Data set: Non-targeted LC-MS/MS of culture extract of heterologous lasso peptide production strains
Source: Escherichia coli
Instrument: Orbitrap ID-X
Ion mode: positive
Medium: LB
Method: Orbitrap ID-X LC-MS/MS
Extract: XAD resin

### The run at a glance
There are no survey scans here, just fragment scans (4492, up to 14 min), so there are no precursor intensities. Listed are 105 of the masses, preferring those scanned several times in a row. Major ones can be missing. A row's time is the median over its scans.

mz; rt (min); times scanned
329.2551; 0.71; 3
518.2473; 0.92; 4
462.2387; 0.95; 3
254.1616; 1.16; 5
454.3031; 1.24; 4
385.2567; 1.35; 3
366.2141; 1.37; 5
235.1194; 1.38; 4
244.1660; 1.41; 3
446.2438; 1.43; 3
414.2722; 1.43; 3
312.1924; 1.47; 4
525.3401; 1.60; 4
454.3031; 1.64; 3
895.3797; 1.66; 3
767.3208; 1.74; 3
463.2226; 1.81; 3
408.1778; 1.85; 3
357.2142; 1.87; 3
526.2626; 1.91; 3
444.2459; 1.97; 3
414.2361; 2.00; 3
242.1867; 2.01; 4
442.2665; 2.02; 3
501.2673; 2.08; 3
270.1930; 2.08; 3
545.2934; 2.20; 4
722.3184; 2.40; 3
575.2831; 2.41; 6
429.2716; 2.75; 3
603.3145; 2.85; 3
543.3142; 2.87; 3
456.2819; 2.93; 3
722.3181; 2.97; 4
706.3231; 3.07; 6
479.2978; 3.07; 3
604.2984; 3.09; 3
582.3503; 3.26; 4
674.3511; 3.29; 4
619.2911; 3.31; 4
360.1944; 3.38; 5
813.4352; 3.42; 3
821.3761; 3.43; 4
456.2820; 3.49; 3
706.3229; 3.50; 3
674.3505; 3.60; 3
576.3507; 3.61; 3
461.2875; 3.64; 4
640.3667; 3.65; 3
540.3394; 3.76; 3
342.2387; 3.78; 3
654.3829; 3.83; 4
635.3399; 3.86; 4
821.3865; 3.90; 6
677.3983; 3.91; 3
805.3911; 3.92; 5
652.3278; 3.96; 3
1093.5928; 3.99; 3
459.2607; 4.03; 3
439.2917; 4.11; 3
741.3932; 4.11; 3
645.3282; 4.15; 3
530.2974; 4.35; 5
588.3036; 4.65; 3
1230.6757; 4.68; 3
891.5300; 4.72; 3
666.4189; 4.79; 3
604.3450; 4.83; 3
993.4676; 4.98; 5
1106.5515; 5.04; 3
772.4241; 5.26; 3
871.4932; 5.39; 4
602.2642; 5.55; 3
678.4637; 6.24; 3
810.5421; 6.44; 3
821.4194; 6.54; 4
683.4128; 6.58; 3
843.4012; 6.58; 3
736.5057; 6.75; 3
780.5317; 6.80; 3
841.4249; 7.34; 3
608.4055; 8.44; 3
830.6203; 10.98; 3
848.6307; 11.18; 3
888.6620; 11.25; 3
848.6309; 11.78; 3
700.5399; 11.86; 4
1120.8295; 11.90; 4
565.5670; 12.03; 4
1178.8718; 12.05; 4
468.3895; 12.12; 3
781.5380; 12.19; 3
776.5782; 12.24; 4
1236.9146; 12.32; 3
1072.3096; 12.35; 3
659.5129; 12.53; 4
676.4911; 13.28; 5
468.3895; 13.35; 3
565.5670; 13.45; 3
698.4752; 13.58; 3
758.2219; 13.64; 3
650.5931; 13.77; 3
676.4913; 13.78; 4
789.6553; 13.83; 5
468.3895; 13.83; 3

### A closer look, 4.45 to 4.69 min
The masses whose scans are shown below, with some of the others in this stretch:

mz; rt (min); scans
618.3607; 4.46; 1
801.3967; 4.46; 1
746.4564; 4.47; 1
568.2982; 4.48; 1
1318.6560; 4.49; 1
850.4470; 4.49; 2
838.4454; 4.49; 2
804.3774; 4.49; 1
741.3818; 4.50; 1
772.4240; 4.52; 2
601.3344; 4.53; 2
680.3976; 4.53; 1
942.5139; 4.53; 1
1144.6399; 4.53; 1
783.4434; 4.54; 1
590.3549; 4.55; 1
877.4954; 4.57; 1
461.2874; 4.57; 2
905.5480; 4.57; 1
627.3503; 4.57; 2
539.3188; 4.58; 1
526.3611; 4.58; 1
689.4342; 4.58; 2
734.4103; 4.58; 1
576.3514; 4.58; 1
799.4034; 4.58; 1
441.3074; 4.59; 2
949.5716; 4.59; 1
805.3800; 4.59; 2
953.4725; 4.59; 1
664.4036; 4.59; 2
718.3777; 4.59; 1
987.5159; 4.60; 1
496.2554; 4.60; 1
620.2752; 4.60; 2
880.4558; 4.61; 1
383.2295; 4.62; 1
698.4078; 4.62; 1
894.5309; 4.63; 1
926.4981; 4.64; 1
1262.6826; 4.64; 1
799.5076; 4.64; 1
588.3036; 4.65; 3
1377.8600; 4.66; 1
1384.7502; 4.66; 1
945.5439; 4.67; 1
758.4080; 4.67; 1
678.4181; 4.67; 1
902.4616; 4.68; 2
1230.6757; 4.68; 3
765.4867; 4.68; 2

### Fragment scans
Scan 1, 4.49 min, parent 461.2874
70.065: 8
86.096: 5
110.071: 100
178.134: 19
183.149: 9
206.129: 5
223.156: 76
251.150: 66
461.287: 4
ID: Small ions: 110.071 C5H8N3+, 86.096 C5H12N+, 70.065 C4H8N+. Commonly read as 110.071 (histidine immonium), though other structures fit. Ranked ion formulas (unconfirmed): C23H37N6O4+, score 0.25.

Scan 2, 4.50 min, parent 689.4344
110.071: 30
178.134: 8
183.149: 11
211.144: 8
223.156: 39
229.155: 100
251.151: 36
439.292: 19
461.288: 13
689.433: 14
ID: [M+H]+ of C34H56N8O7; a weak lead is CC(C)CC(NC(=O)C1CCCN1C(=O)C(CC(C)C)NC(=O)C1CCCN1C(=O)C(CC(C)C)NC(=O)C(N)Cc1cnc[nH]1)C(=O)O or something close to it. (p = 0.51).
Chance of each structure for C34H56N8O7 [M+H]+: CC(C)CC(NC(=O)C1CCCN1C(=O)C(CC(C)C)NC(=O)C1CCCN1C(=O)C(CC(C)C)NC(=O)C(N)Cc1cnc[nH]1)C(=O)O 0.31 | CC(C)CC(N)C(=O)NC(Cc1cnc[nH]1)C(=O)NC(CC(C)C)C(=O)N1CCCC1C(=O)NC(CC(C)C)C(=O)N1CCCC1C(=O)O 0.04 | none of these 0.65
Fragment ions: 110.071: C5H8N3+ | 178.134: C10H16N3+ | 183.149: C10H19N2O+ | 211.144: C11H19N2O2+ | 223.156: C11H19N4O+ | 229.155: C11H21N2O3+ | 251.151: C12H19N4O2+ | 689.433: C34H57N8O7+ (precursor)

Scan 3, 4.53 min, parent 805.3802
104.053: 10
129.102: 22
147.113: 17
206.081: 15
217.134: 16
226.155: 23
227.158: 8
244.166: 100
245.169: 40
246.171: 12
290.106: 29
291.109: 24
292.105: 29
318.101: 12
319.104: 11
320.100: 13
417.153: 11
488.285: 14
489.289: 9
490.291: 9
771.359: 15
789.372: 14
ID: Small ions: 147.113 C6H15N2O2+, 129.102 C6H13N2O+.

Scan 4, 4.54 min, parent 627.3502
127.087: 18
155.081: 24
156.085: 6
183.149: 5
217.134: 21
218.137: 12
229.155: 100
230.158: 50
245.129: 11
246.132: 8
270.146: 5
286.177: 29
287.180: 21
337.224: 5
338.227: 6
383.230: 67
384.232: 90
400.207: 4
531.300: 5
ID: [M+H]+ of C32H46N6O7; a weak lead is Isoleucine, L-prolyl-phenylalanyl-prolylglycyl-prolyl-, CCC(C)C(NC(=O)C1CCCN1C(=O)CNC(=O)C1CCCN1C(=O)C(Cc1ccccc1)NC(=O)C1CCCN1)C(=O)O or something close to it. (p = 0.66). Class: Polypeptides.
Fragment ions: 127.087: C6H11N2O+ | 155.081: C7H11N2O2+ | 183.149: C10H19N2O+ | 217.134: C13H17N2O+ | 229.155: C11H21N2O3+ | 245.129: C14H17N2O2+ | 286.177: C13H24N3O4+ | 287.180: C22H23+ | 337.224: C17H29N4O3+ | 383.230: C18H31N4O5+ | 384.232: C27H30NO+ | 400.207: C18H30N3O7+

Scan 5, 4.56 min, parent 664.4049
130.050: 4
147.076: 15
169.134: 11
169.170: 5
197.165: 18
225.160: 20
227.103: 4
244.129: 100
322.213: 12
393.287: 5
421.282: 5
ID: Likely formula C32H53N7O8 ([M+H]+, ion C32H54N7O8+). (p = 0.80). Class: Carboxylic acids and derivatives.
Fragment ions: 130.050: C5H8NO3+ | 147.076: C5H11N2O3+ | 169.134: C9H17N2O+ | 169.170: C10H21N2+ | 197.165: C11H21N2O+ | 225.160: C12H21N2O2+ | 244.129: C10H18N3O4+ | 322.213: C17H28N3O3+ | 393.287: C21H37N4O3+ | 421.282: C22H37N4O4+

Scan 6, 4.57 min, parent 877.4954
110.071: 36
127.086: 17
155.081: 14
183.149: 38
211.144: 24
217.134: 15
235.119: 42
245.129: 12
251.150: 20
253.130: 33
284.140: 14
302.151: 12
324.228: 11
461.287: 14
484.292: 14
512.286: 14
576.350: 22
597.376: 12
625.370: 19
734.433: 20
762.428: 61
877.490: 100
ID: Small ions: 155.081 C7H11N2O2+, 127.086 C6H11N2O+, 110.071 C5H8N3+. Commonly read as 110.071 (histidine immonium), though other structures fit.

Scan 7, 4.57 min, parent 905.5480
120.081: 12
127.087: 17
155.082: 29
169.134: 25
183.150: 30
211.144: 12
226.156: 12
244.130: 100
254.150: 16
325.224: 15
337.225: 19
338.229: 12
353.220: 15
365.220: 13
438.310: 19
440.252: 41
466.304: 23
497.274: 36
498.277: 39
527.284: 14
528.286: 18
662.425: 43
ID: Small ions: 169.134 C9H17N2O+, 155.082 C7H11N2O2+, 127.087 C6H11N2O+, 120.081 C8H10N+.

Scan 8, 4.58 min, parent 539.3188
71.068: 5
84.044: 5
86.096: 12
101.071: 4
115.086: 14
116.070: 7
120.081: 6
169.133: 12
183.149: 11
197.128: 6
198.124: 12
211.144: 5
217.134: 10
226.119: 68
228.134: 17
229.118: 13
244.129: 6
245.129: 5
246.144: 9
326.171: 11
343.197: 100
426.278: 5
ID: Likely formula C25H42N6O7 ([M+H]+, ion C25H43N6O7+). (p = 0.78).
Fragment ions: 84.044: C4H6NO+ | 86.096: C5H12N+ | 101.071: C4H9N2O+ | 115.086: C5H11N2O+ | 116.070: C5H10NO2+ | 120.081: C8H10N+ | 169.133: C9H17N2O+ | 183.149: C10H19N2O+ | 197.128: C10H17N2O2+ | 198.124: C9H16N3O2+ | 211.144: C11H19N2O2+ | 217.134: C13H17N2O+ | 226.119: C10H16N3O3+ | 228.134: C10H18N3O3+ | 229.118: C10H17N2O4+ | 244.129: C10H18N3O4+ | 245.129: C14H17N2O2+ | 246.144: C10H20N3O4+ | 326.171: C15H24N3O5+ | 343.197: C15H27N4O5+

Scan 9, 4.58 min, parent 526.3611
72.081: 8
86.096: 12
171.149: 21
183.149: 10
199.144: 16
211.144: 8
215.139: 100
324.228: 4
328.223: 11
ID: Tentative composition C26H48N5O6+. (p = 0.51).
Fragment ions: 72.081: C4H10N+ | 86.096: C5H12N+ | 171.149: C9H19N2O+ | 183.149: C10H19N2O+ | 199.144: C10H19N2O2+ | 211.144: C11H19N2O2+ | 215.139: C10H19N2O3+ | 324.228: C17H30N3O3+ | 328.223: C16H30N3O4+

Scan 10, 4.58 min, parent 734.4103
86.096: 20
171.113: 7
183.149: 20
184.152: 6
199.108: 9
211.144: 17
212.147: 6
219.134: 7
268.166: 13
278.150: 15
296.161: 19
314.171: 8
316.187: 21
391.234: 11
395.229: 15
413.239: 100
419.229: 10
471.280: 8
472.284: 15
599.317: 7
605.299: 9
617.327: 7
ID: Tentative composition C35H56N7O10+. (p = 0.55).
Fragment ions: 86.096: C5H12N+ | 171.113: C8H15N2O2+ | 183.149: C10H19N2O+ | 199.108: C9H15N2O3+ | 211.144: C11H19N2O2+ | 219.134: C9H19N2O4+ | 268.166: C13H22N3O3+ | 278.150: C14H20N3O3+ | 314.171: C14H24N3O5+ | 316.187: C14H26N3O5+ | 391.234: C20H31N4O4+ | 599.317: C30H43N6O7+ | 605.299: C33H41N4O7+ | 617.327: C30H45N6O8+

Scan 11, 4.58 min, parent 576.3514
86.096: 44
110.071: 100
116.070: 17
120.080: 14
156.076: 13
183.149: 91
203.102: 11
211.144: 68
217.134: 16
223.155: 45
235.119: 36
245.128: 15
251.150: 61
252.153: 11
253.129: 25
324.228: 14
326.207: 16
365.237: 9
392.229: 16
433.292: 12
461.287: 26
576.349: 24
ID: Likely formula C28H45N7O6 ([M+H]+, ion C28H46N7O6+). (p = 0.75).
Chance of each structure for C28H45N7O6 [M+H]+: CC(C)CC(N)C(=O)NC(Cc1cnc[nH]1)C(=O)N1CCCC1C(=O)NC(CC(C)C)C(=O)N1CCCC1C(=O)O (in silico) 0.10 | CC(C)CC(NC(=O)C1CCCN1C(=O)C(CC(C)C)NC(=O)C(N)Cc1cnc[nH]1)C(=O)N1CCCC1C(=O)O 0.10 | CCC(C)C(NC(=O)C1CCCN1C(=O)C(NC(=O)C(N)Cc1cnc[nH]1)C(C)CC)C(=O)N1CCCC1C(=O)O (in silico) 0.06 | none of these 0.74
Fragment ions: 86.096: C5H12N+ | 110.071: C5H8N3+ | 116.070: C5H10NO2+ | 120.080: C8H10N+ | 156.076: C6H10N3O2+ | 183.149: C10H19N2O+ | 203.102: C8H15N2O4+ | 211.144: C11H19N2O2+ | 217.134: C13H17N2O+ | 223.155: C11H19N4O+ | 235.119: C11H15N4O2+ | 245.128: C14H17N2O2+ | 251.150: C12H19N4O2+ | 253.129: C11H17N4O3+ | 324.228: C17H30N3O3+ | 392.229: C19H30N5O4+ | 433.292: C22H37N6O3+ | 461.287: C23H37N6O4+ | 576.349: C28H46N7O6+ (precursor)

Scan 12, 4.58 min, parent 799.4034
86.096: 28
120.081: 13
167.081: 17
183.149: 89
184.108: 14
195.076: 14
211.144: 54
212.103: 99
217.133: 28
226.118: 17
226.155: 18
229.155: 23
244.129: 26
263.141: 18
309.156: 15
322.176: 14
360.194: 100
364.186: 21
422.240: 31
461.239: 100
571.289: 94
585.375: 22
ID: Tentative composition C43H55N6O9+. (p = 0.56).
Fragment ions: 86.096: C5H12N+ | 120.081: C8H10N+ | 167.081: C8H11N2O2+ | 183.149: C10H19N2O+ | 184.108: C8H14N3O2+ | 195.076: C9H11N2O3+ | 211.144: C11H19N2O2+ | 212.103: C9H14N3O3+ | 217.133: C13H17N2O+ | 226.118: C10H16N3O3+ | 226.155: C11H20N3O2+ | 229.155: C11H21N2O3+ | 244.129: C10H18N3O4+ | 263.141: C17H17N3+• | 309.156: C14H21N4O4+ | 322.176: C16H24N3O4+ | 364.186: C18H26N3O5+ | 461.239: C23H33N4O6+

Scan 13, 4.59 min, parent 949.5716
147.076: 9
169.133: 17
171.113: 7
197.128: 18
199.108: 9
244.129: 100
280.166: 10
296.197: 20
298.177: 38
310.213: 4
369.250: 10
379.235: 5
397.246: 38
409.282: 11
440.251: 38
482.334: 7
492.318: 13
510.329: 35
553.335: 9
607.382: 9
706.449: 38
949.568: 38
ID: Small ions: 171.113 C8H15N2O2+, 169.133 C9H17N2O+, 147.076 C5H11N2O3+.

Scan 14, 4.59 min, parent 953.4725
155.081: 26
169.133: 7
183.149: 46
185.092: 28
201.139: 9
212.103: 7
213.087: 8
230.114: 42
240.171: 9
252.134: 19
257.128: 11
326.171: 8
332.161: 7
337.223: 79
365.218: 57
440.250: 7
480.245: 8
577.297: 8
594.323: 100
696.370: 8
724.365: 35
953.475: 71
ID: Small ions: 169.133 C9H17N2O+, 155.081 C7H11N2O2+.

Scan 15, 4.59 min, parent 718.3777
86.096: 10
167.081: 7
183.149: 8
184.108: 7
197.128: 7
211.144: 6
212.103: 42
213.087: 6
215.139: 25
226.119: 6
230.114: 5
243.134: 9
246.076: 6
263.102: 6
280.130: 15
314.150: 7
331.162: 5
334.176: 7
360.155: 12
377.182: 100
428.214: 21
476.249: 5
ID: Small ions: 167.081 C8H11N2O2+, 86.096 C5H12N+.

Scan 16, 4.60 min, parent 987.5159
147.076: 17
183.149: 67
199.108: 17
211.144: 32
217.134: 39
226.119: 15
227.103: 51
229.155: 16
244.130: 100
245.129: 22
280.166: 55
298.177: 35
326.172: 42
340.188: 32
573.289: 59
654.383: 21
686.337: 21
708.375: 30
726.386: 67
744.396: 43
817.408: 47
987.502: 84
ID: Small ions: 147.076 C5H11N2O3+.

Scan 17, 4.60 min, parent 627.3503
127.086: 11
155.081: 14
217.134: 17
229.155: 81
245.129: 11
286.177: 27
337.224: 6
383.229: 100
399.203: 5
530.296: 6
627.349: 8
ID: [M+H]+ of C32H46N6O7; probably Isoleucine, L-prolyl-phenylalanyl-prolylglycyl-prolyl-, CCC(C)C(NC(=O)C1CCCN1C(=O)CNC(=O)C1CCCN1C(=O)C(Cc1ccccc1)NC(=O)C1CCCN1)C(=O)O or a near isomer. (p = 0.72). Class: Polypeptides.
Fragment ions: 127.086: C6H11N2O+ | 155.081: C7H11N2O2+ | 217.134: C13H17N2O+ | 229.155: C11H21N2O3+ | 245.129: C14H17N2O2+ | 286.177: C13H24N3O4+ | 337.224: C17H29N4O3+ | 383.229: C18H31N4O5+ | 399.203: C21H27N4O4+ | 530.296: C27H40N5O6+ | 627.349: C32H47N6O7+ (precursor)

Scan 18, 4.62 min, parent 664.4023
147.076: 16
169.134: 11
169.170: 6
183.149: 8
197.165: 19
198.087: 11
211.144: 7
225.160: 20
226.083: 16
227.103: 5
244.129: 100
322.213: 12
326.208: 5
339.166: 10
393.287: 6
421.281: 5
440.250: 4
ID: Likely formula C32H53N7O8 ([M+H]+, ion C32H54N7O8+). (p = 0.78). Class: Carboxylic acids and derivatives.
Fragment ions: 147.076: C5H11N2O3+ | 169.134: C9H17N2O+ | 169.170: C10H21N2+ | 183.149: C10H19N2O+ | 197.165: C11H21N2O+ | 198.087: C8H12N3O3+ | 211.144: C11H19N2O2+ | 225.160: C12H21N2O2+ | 227.103: C10H15N2O4+ | 244.129: C10H18N3O4+ | 322.213: C17H28N3O3+ | 339.166: C15H23N4O5+ | 393.287: C21H37N4O3+ | 421.281: C22H37N4O4+ | 440.250: C20H34N5O6+

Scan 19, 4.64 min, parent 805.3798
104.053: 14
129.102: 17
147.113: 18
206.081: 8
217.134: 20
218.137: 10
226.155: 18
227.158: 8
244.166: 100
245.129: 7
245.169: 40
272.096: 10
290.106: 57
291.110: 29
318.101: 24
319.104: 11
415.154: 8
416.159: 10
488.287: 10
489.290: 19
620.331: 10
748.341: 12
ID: Small ions: 147.113 C6H15N2O2+, 129.102 C6H13N2O+.

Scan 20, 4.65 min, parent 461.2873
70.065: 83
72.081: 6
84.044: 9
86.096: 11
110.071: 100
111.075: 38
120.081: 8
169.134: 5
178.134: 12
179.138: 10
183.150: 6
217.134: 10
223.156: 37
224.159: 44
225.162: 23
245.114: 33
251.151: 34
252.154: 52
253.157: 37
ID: Small ions: 169.134 C9H17N2O+, 120.081 C8H10N+, 110.071 C5H8N3+, 86.096 C5H12N+, 84.044 C4H6NO+, 72.081 C4H10N+, 70.065 C4H8N+. Commonly read as 110.071 (histidine immonium), 70.065 (proline immonium), though other structures fit.

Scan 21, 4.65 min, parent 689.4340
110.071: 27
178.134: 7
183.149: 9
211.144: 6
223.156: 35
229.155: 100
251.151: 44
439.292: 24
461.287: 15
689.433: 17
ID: [M+H]+ of C34H56N8O7; a weak lead is CC(C)CC(NC(=O)C1CCCN1C(=O)C(CC(C)C)NC(=O)C1CCCN1C(=O)C(CC(C)C)NC(=O)C(N)Cc1cnc[nH]1)C(=O)O or something close to it. (p = 0.51).
Chance of each structure for C34H56N8O7 [M+H]+: CC(C)CC(NC(=O)C1CCCN1C(=O)C(CC(C)C)NC(=O)C1CCCN1C(=O)C(CC(C)C)NC(=O)C(N)Cc1cnc[nH]1)C(=O)O 0.31 | CC(C)CC(N)C(=O)NC(Cc1cnc[nH]1)C(=O)NC(CC(C)C)C(=O)N1CCCC1C(=O)NC(CC(C)C)C(=O)N1CCCC1C(=O)O 0.04 | none of these 0.65
Fragment ions: 110.071: C5H8N3+ | 178.134: C10H16N3+ | 183.149: C10H19N2O+ | 211.144: C11H19N2O2+ | 223.156: C11H19N4O+ | 229.155: C11H21N2O3+ | 251.151: C12H19N4O2+ | 461.287: C23H37N6O4+ | 689.433: C34H57N8O7+ (precursor)

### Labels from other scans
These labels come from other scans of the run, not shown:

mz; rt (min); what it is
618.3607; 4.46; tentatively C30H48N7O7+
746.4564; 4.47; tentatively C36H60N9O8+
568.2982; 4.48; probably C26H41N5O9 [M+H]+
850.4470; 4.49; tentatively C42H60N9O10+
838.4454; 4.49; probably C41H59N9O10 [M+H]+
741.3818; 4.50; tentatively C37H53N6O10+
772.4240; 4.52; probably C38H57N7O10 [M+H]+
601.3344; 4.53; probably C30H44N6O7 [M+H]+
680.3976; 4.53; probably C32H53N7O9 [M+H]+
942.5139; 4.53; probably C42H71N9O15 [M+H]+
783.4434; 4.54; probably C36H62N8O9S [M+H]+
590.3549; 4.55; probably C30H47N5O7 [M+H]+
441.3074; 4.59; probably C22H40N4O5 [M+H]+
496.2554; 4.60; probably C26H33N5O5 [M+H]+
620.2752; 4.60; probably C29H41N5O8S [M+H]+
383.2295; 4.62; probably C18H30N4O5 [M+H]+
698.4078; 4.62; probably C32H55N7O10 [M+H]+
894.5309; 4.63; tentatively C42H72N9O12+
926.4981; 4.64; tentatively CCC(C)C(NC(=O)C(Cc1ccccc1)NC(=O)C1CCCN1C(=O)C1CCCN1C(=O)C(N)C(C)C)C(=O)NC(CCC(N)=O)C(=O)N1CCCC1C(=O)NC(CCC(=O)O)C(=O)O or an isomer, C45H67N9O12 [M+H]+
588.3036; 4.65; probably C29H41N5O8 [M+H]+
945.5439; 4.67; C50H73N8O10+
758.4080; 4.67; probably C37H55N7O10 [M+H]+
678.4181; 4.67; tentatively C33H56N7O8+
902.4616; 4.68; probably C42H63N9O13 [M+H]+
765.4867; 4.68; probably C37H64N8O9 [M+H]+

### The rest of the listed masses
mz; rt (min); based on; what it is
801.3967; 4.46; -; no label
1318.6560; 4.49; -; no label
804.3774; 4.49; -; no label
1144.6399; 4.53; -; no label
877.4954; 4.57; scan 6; no label
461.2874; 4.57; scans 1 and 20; no label
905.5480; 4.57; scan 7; no label
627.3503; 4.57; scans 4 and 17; likely Isoleucine, L-prolyl-phenylalanyl-prolylglycyl-prolyl- or an isomer, C32H46N6O7 [M+H]+
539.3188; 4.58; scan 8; probably C25H42N6O7 [M+H]+
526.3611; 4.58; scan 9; tentatively C26H48N5O6+
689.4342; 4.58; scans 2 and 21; tentatively CC(C)CC(NC(=O)C1CCCN1C(=O)C(CC(C)C)NC(=O)C1CCCN1C(=O)C(CC(C)C)NC(=O)C(N)Cc1cnc[nH]1)C(=O)O or an isomer, C34H56N8O7 [M+H]+
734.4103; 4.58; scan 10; tentatively C35H56N7O10+
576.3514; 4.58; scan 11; probably C28H45N7O6 [M+H]+
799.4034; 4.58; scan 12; tentatively C43H55N6O9+
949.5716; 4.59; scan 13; no label
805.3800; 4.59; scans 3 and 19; no label
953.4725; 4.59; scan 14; no label
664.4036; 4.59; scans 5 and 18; probably C32H53N7O8 [M+H]+
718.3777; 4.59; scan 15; no label
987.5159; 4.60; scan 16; no label
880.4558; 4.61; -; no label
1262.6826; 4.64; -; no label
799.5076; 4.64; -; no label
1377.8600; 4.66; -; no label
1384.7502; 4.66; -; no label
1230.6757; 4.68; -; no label